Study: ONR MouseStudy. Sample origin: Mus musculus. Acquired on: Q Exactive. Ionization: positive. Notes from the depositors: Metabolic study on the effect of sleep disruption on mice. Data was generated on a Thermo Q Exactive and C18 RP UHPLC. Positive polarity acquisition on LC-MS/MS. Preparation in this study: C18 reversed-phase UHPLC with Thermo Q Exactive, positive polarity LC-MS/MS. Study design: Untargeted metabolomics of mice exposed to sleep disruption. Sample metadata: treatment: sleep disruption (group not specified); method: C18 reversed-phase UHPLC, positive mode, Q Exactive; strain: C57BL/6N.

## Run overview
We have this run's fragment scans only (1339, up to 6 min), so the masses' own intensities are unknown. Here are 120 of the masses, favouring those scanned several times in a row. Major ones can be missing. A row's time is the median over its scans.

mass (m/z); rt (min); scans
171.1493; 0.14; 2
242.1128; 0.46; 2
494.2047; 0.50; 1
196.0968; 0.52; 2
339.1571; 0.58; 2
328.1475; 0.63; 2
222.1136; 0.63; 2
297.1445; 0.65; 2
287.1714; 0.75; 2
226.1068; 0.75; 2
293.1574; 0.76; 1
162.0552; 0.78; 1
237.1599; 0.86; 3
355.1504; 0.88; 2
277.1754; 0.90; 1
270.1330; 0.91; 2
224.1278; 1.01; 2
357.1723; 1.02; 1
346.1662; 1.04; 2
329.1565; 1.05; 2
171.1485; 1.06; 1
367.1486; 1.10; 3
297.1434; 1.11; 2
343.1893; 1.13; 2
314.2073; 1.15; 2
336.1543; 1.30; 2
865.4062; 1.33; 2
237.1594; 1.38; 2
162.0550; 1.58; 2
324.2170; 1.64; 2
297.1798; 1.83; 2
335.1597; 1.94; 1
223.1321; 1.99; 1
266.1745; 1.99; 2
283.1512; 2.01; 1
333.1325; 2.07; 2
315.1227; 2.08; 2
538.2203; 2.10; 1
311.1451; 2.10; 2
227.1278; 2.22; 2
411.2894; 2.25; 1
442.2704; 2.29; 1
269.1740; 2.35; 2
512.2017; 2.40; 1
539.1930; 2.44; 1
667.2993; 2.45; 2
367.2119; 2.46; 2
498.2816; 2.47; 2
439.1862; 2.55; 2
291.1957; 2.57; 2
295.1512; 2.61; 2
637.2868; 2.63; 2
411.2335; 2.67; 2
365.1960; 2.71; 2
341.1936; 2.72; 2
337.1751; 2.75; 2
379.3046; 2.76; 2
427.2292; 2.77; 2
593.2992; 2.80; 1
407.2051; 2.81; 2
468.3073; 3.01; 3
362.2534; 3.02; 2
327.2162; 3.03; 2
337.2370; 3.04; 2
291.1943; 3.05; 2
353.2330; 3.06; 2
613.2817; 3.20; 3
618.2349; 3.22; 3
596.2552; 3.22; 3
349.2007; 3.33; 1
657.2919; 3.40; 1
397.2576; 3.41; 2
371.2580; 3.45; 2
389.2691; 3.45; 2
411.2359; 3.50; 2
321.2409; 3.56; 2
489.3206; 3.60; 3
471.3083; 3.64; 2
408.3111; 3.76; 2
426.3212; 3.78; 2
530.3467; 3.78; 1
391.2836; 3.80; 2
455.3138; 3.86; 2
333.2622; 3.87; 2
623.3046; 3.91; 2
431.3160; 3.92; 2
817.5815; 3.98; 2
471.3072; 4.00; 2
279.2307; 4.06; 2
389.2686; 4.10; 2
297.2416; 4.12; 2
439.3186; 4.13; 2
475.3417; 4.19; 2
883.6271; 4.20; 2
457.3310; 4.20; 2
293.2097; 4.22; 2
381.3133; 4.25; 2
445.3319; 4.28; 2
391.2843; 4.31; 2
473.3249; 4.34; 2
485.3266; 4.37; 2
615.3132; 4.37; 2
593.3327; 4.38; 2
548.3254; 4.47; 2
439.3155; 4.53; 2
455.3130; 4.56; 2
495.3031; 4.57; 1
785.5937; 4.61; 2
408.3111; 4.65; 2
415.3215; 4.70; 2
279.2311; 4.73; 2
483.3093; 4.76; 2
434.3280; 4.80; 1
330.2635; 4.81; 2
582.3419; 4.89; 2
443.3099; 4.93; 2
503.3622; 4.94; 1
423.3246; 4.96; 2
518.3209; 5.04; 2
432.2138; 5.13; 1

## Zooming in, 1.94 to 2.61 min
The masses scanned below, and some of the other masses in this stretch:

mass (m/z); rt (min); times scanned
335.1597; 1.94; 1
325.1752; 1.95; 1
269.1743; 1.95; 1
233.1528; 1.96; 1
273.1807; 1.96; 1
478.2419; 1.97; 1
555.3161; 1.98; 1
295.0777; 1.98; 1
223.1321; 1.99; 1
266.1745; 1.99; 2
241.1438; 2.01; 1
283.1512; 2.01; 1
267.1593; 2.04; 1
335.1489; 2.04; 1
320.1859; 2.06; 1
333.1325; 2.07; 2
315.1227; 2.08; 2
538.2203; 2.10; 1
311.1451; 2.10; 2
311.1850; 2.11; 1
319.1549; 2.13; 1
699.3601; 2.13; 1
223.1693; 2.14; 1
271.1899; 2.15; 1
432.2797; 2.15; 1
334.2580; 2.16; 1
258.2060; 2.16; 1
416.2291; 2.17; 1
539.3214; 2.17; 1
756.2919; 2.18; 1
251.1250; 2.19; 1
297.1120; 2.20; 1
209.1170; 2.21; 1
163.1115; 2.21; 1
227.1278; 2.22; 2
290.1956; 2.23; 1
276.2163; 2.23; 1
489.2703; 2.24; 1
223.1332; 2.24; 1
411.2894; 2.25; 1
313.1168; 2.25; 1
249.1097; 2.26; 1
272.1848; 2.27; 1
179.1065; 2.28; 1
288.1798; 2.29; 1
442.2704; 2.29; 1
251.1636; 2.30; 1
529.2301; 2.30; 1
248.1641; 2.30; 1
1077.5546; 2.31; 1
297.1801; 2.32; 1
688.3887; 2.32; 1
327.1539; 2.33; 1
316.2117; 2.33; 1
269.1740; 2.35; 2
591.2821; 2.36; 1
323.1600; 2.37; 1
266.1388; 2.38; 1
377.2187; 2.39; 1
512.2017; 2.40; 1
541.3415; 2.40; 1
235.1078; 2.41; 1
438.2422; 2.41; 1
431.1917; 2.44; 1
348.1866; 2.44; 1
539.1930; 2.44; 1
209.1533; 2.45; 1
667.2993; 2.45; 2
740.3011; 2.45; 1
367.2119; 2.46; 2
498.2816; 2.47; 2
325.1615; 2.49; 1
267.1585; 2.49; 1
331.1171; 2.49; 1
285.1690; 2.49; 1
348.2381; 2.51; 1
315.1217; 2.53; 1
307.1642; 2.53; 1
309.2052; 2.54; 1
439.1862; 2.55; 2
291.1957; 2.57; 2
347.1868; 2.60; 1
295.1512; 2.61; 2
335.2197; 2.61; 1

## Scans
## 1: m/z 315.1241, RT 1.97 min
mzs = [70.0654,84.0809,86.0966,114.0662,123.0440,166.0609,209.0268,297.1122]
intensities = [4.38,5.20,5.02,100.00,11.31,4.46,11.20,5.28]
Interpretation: Tentative composition C18H19O5+. Another ion of the same compound would help confirm this.

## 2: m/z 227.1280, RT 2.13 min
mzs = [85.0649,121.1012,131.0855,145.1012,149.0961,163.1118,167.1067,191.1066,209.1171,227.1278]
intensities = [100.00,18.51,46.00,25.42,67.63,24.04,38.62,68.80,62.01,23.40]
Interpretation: Losses from the precursor: H2O to 209.1171, 2 H2O to 191.1066, C2H4O2 to 167.1067, CH2O2 + H2O to 163.1118. Formula: undetermined. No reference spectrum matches.

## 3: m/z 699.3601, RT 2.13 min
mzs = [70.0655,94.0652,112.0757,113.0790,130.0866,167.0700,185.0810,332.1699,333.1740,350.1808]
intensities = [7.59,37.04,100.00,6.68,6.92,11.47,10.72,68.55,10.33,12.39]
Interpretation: Small ions: 94.0652 C6H8N+, 70.0655 C4H8N+. Formula: undetermined. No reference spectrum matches.

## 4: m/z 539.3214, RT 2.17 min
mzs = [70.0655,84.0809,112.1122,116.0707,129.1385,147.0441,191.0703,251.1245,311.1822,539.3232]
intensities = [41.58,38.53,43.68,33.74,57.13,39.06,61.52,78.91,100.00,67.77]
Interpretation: C30H43N4O5+; most likely C30H42N4O5 as [M+H]+. No structure assigned. This scan alone may not settle the call.

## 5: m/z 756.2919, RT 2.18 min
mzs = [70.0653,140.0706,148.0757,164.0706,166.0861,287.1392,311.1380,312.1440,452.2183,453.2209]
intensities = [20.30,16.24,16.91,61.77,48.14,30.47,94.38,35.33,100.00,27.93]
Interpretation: Small ions: 70.0653 C4H8N+. Formula: undetermined. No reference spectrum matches.

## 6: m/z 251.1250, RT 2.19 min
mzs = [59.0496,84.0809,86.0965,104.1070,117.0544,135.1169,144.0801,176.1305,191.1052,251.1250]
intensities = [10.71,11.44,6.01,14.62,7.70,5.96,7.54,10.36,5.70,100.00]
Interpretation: Losses from the precursor: C2H4O2 to 191.1052. Small ions: 144.0801 C10H10N+, 117.0544 C5H9O3+, 104.1070 C5H14NO+, 84.0809 C5H10N+, 59.0496 C3H7O+. Formula: undetermined. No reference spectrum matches.

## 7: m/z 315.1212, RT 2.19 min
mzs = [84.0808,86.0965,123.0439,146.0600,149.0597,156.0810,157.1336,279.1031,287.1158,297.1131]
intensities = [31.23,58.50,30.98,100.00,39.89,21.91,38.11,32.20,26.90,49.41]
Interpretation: Likely calcium adduct ion: CaC12H23N2O5+.

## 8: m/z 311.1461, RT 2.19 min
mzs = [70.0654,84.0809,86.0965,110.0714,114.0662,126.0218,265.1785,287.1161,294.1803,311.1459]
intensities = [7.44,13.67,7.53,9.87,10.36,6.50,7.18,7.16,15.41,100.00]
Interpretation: Small ions: 86.0965 C5H12N+, 84.0809 C5H10N+, 70.0654 C4H8N+. Formula: undetermined. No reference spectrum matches.

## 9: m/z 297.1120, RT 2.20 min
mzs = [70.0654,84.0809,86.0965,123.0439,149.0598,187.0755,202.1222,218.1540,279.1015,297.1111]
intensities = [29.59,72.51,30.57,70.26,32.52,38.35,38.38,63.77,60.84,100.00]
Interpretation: Losses from the precursor: H2O to 279.1015. Small ions: 86.0965 C5H12N+, 84.0809 C5H10N+, 70.0654 C4H8N+. Formula: undetermined. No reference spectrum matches.

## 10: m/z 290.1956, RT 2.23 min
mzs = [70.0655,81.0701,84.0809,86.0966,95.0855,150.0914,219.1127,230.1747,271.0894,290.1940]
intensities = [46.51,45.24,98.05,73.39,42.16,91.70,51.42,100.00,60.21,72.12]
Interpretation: Losses from the precursor: C2H4O2 to 230.1747. Tentative composition C14H28NO5+. Another ion of the same compound would help confirm this.

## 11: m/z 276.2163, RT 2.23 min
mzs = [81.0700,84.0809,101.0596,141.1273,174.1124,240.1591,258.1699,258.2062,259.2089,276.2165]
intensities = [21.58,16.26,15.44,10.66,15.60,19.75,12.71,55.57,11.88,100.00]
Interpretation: Losses from the precursor: H2O to 258.2062. Assigned product ions: 258.2062 C14H28NO3+, 174.1124 C8H16NO3+, 141.1273 C9H17O+, 101.0596 C5H9O2+, 84.0809 C5H10N+, 81.0700 C6H9+. Tentative composition C14H30NO4+.

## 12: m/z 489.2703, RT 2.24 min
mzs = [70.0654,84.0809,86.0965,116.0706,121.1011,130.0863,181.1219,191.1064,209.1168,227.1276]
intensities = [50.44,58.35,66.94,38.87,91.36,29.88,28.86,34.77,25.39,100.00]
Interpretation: Small ions: 116.0706 C5H10NO2+, 86.0965 C5H12N+, 84.0809 C5H10N+, 70.0654 C4H8N+. Formula: undetermined. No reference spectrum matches.

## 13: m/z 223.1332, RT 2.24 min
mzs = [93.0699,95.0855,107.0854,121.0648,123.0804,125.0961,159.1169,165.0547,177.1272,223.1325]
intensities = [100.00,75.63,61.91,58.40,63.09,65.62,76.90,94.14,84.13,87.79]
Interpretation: Losses from the precursor: CH2O2 to 177.1272, CH2O2 + H2O to 159.1169. Small ions: 159.1169 C12H15+, 107.0854 C8H11+, 95.0855 C7H11+, 93.0699 C7H9+. Formula: undetermined. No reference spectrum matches.

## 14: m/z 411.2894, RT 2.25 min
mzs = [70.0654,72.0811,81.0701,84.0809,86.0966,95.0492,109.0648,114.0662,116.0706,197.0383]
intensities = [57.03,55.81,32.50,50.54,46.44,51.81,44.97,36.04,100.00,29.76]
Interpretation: Small ions: 116.0706 C5H10NO2+, 86.0966 C5H12N+, 84.0809 C5H10N+, 72.0811 C4H10N+, 70.0654 C4H8N+. Formula: undetermined. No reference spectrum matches.

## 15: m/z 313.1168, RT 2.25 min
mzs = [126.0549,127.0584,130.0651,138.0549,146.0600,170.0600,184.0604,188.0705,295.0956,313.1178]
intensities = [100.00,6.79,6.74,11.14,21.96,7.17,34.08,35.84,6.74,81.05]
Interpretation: Assigned product ions: 188.0705 C11H10NO2+, 184.0604 C8H10NO4+, 170.0600 C11H8NO+, 146.0600 C9H8NO+, 138.0549 C7H8NO2+, 126.0549 C6H8NO2+. Tentatively Calipyridone C, Cc1cc(O)cc(=O)n1C(Cc1c[nH]c2ccccc12)C(=O)O (C17H16N2O4, [M+H]+).
Structure candidates for C17H16N2O4 [M+H]+, most likely first: Calipyridone C, Cc1cc(O)cc(=O)n1C(Cc1c[nH]c2ccccc12)C(=O)O: 51%; 2-(2,6-dihydroxyanilino)-3-(1H-indol-3-yl)propanoic acid, O=C(O)C(Cc1c[nH]c2ccccc12)Nc1c(O)cccc1O: 3%; not listed: 46%

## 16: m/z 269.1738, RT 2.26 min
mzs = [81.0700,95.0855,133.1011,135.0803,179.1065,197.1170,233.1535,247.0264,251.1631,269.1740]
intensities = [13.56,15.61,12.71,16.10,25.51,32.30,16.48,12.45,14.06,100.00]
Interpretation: Losses from the precursor: H2O to 251.1631, 2 H2O to 233.1535. Small ions: 95.0855 C7H11+, 81.0700 C6H9+. Formula: undetermined. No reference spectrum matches.

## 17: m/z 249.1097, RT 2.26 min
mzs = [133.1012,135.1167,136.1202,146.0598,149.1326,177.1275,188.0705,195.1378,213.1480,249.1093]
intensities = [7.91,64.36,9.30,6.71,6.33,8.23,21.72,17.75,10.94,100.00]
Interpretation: C12H18NaO4+; most likely C12H18O4 as [M+Na]+. No structure assigned.

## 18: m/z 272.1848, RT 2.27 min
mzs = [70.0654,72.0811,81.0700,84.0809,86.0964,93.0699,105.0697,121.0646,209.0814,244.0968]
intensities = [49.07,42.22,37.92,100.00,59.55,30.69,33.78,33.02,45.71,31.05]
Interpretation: Tentative composition C14H26NO4+. This scan alone may not settle the call.

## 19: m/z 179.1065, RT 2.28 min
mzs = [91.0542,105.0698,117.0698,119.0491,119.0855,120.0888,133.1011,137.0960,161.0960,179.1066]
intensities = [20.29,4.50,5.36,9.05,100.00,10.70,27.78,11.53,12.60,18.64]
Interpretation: Losses from the precursor: H2O to 161.0960, C2H2O to 137.0960, C2H4O2 to 119.0855. C11H15O2+; most likely C11H14O2 as [M+H]+. No structure assigned.

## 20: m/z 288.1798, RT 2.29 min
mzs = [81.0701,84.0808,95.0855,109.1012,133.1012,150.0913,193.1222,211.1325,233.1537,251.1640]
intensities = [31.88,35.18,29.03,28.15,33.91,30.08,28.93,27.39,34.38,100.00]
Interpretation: Peaks explained: 211.1325 C12H19O3+, 193.1222 C12H17O2+, 150.0913 C9H12NO+, 109.1012 C8H13+, 95.0855 C7H11+, 81.0701 C6H9+. Tentative composition C14H26NO5+.

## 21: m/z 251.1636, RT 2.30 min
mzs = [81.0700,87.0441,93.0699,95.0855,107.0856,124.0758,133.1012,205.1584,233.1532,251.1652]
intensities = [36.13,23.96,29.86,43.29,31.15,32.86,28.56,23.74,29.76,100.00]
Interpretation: Losses from the precursor: H2O to 233.1532, CH2O2 to 205.1584. Small ions: 107.0856 C8H11+, 95.0855 C7H11+, 93.0699 C7H9+, 87.0441 C4H7O2+, 81.0700 C6H9+. Formula: undetermined. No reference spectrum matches.

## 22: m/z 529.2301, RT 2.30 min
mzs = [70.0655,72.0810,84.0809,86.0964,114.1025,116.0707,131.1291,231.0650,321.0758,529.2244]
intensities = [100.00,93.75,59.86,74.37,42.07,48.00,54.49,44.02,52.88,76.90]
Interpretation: Small ions: 131.1291 C5H15N4+, 86.0964 C5H12N+, 84.0809 C5H10N+, 72.0810 C4H10N+, 70.0655 C4H8N+. Formula: undetermined. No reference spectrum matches.

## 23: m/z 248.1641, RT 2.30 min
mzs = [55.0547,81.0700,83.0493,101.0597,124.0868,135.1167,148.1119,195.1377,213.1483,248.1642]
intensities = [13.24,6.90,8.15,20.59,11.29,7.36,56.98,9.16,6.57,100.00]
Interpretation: Ion formula C15H22NO2+; adduct and structure open.

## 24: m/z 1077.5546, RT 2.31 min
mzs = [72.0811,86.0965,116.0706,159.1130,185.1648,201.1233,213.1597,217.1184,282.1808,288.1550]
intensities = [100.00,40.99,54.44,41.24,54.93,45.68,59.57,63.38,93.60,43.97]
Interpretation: Small ions: 116.0706 C5H10NO2+, 86.0965 C5H12N+, 72.0811 C4H10N+. Formula: undetermined. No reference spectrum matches.

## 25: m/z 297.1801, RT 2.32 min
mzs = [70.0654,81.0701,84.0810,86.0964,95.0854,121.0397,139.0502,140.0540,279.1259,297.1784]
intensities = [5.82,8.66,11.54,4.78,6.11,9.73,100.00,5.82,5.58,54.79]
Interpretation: Tentative composition C15H25N2O4+. The call may need more than this one scan.

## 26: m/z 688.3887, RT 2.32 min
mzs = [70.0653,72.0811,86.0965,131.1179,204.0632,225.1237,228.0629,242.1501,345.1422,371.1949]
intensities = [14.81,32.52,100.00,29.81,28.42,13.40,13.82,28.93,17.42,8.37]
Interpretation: C30H54N7O11+; most likely C30H53N7O11 as [M+H]+. No structure assigned. This scan alone may not settle the call.

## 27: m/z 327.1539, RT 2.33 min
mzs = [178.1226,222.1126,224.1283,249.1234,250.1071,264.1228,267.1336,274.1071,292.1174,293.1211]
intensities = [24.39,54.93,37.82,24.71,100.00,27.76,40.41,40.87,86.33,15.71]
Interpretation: Losses from the precursor: H2O + NH3 to 292.1174, C2H4O2 to 267.1336. Assigned product ions: 292.1174 C15H18NO5+, 250.1071 C13H16NO4+. Tentative composition C15H23N2O6+.

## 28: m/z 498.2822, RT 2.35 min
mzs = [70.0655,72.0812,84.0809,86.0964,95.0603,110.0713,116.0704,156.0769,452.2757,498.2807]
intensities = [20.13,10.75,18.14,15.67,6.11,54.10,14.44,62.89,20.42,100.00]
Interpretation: Losses from the precursor: CH2O2 to 452.2757. Tentative composition C22H45NO9P+. The call may need more than this one scan.

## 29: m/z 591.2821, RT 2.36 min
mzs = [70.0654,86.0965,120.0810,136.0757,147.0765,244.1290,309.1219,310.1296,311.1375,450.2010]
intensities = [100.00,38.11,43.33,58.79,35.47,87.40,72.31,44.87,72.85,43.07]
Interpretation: Small ions: 120.0810 C8H10N+, 86.0965 C5H12N+, 70.0654 C4H8N+. Formula: undetermined. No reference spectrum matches.

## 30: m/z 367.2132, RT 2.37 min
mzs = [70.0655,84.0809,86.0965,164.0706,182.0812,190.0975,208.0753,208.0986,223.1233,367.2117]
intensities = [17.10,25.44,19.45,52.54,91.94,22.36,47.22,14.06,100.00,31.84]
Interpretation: Small ions: 86.0965 C5H12N+, 84.0809 C5H10N+, 70.0655 C4H8N+. Formula: undetermined. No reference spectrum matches.

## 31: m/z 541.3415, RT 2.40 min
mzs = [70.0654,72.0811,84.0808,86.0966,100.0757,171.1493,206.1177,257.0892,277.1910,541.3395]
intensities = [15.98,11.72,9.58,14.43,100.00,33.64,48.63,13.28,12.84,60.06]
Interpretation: Tentative composition C30H45N4O5+.
Structure candidates for C30H44N4O5 [M+H]+, most likely first: CC(=O)NCCCNCCCCN(CCCNC(=O)CCc1ccc(O)cc1)C(=O)CCc1ccc(O)cc1 (in silico): 11%; not listed: 89%

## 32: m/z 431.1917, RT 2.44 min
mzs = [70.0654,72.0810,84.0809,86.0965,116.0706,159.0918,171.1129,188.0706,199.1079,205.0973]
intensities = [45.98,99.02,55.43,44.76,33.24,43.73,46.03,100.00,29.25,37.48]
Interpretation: Small ions: 116.0706 C5H10NO2+, 86.0965 C5H12N+, 84.0809 C5H10N+, 72.0810 C4H10N+, 70.0654 C4H8N+. Formula candidates: C21H27N4O6+, score 0.21. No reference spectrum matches.

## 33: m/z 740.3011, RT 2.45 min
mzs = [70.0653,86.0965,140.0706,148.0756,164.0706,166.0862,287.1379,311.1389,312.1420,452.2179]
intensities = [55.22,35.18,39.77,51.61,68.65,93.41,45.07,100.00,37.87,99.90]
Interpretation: Small ions: 86.0965 C5H12N+, 70.0653 C4H8N+. Formula: undetermined. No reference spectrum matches.

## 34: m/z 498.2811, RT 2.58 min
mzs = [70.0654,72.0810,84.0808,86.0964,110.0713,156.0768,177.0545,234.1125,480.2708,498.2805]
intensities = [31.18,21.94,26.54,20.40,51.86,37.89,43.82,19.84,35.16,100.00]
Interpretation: Losses from the precursor: H2O to 480.2708. Formula candidates: C24H40N3O8+, score 0.64. The first would be C24H39N3O8 as [M+H]+. If C24H40N3O8+: peaks explained: 177.0545 C10H9O3+, 110.0713 C5H8N3+. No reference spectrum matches.

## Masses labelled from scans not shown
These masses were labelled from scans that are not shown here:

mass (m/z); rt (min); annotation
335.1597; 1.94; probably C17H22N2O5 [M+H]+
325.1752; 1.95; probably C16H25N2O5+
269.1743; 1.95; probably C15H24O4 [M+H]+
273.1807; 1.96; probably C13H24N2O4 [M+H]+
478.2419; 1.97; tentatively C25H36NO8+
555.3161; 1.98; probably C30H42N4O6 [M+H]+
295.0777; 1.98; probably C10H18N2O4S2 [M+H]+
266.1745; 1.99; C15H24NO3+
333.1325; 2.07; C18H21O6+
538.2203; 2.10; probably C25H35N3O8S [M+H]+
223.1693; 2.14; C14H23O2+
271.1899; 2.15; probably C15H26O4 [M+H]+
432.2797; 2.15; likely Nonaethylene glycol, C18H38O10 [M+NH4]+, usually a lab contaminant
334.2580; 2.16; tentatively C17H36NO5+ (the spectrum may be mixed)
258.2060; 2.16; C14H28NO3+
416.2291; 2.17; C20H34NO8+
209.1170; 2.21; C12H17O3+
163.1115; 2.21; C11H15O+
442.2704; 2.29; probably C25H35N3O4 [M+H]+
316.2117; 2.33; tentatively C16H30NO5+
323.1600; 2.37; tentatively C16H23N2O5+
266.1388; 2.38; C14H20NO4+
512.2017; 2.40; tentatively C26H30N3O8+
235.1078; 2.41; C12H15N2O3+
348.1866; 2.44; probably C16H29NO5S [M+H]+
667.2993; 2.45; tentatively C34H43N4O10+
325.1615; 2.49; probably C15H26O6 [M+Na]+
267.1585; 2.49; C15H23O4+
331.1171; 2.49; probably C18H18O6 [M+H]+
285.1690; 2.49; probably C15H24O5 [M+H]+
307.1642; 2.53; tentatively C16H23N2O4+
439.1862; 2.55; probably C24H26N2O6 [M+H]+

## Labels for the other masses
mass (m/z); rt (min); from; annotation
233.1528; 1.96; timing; probably [M+H-2H2O]+ of the molecule that gives 269.1743 (C15H24O4)
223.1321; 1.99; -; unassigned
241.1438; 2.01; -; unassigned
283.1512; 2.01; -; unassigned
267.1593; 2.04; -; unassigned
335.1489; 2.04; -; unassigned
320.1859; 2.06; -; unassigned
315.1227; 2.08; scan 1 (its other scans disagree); tentatively C18H19O5+
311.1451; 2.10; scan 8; unassigned
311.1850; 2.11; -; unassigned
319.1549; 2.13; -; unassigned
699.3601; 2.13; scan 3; unassigned
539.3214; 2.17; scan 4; probably C30H42N4O5 [M+H]+
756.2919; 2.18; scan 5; unassigned
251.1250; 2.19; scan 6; unassigned
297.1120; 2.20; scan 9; unassigned
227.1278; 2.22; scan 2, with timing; probably [M+H]+ of the molecule that gives 249.1097 (C12H18O4)
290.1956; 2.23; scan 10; tentatively C14H28NO5+
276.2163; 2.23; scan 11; tentatively C14H30NO4+
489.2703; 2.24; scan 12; unassigned
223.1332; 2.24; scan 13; unassigned
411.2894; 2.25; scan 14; unassigned
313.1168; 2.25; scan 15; tentatively Calipyridone C, C17H16N2O4 [M+H]+
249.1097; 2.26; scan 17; probably C12H18O4 [M+Na]+
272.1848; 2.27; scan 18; tentatively C14H26NO4+
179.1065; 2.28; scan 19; probably C11H14O2 [M+H]+
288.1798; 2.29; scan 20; tentatively C14H26NO5+
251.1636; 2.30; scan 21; unassigned
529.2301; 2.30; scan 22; unassigned
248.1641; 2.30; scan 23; C15H22NO2+
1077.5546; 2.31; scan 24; unassigned
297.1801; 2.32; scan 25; tentatively C15H25N2O4+
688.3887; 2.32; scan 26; probably C30H53N7O11 [M+H]+
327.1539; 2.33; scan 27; tentatively C15H23N2O6+
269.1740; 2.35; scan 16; unassigned
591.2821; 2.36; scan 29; unassigned
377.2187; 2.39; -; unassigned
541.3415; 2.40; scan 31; tentatively C30H45N4O5+
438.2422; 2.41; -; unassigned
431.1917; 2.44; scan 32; unassigned
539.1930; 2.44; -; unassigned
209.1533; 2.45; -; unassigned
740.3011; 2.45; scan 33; unassigned
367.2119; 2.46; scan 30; unassigned
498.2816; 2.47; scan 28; tentatively C22H45NO9P+
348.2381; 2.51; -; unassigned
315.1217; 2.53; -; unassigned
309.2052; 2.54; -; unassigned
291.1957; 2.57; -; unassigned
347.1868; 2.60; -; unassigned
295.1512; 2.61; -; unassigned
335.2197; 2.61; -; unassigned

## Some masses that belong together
- At 1.95 min, 2 masses probably come from one molecule, C15H24O4: 269.1743 [M+H]+ and 233.1528 [M+H-2H2O]+.
- At 2.26 min, 2 masses probably come from one molecule, C12H18O4: 249.1097 [M+Na]+ and 227.1278 [M+H]+.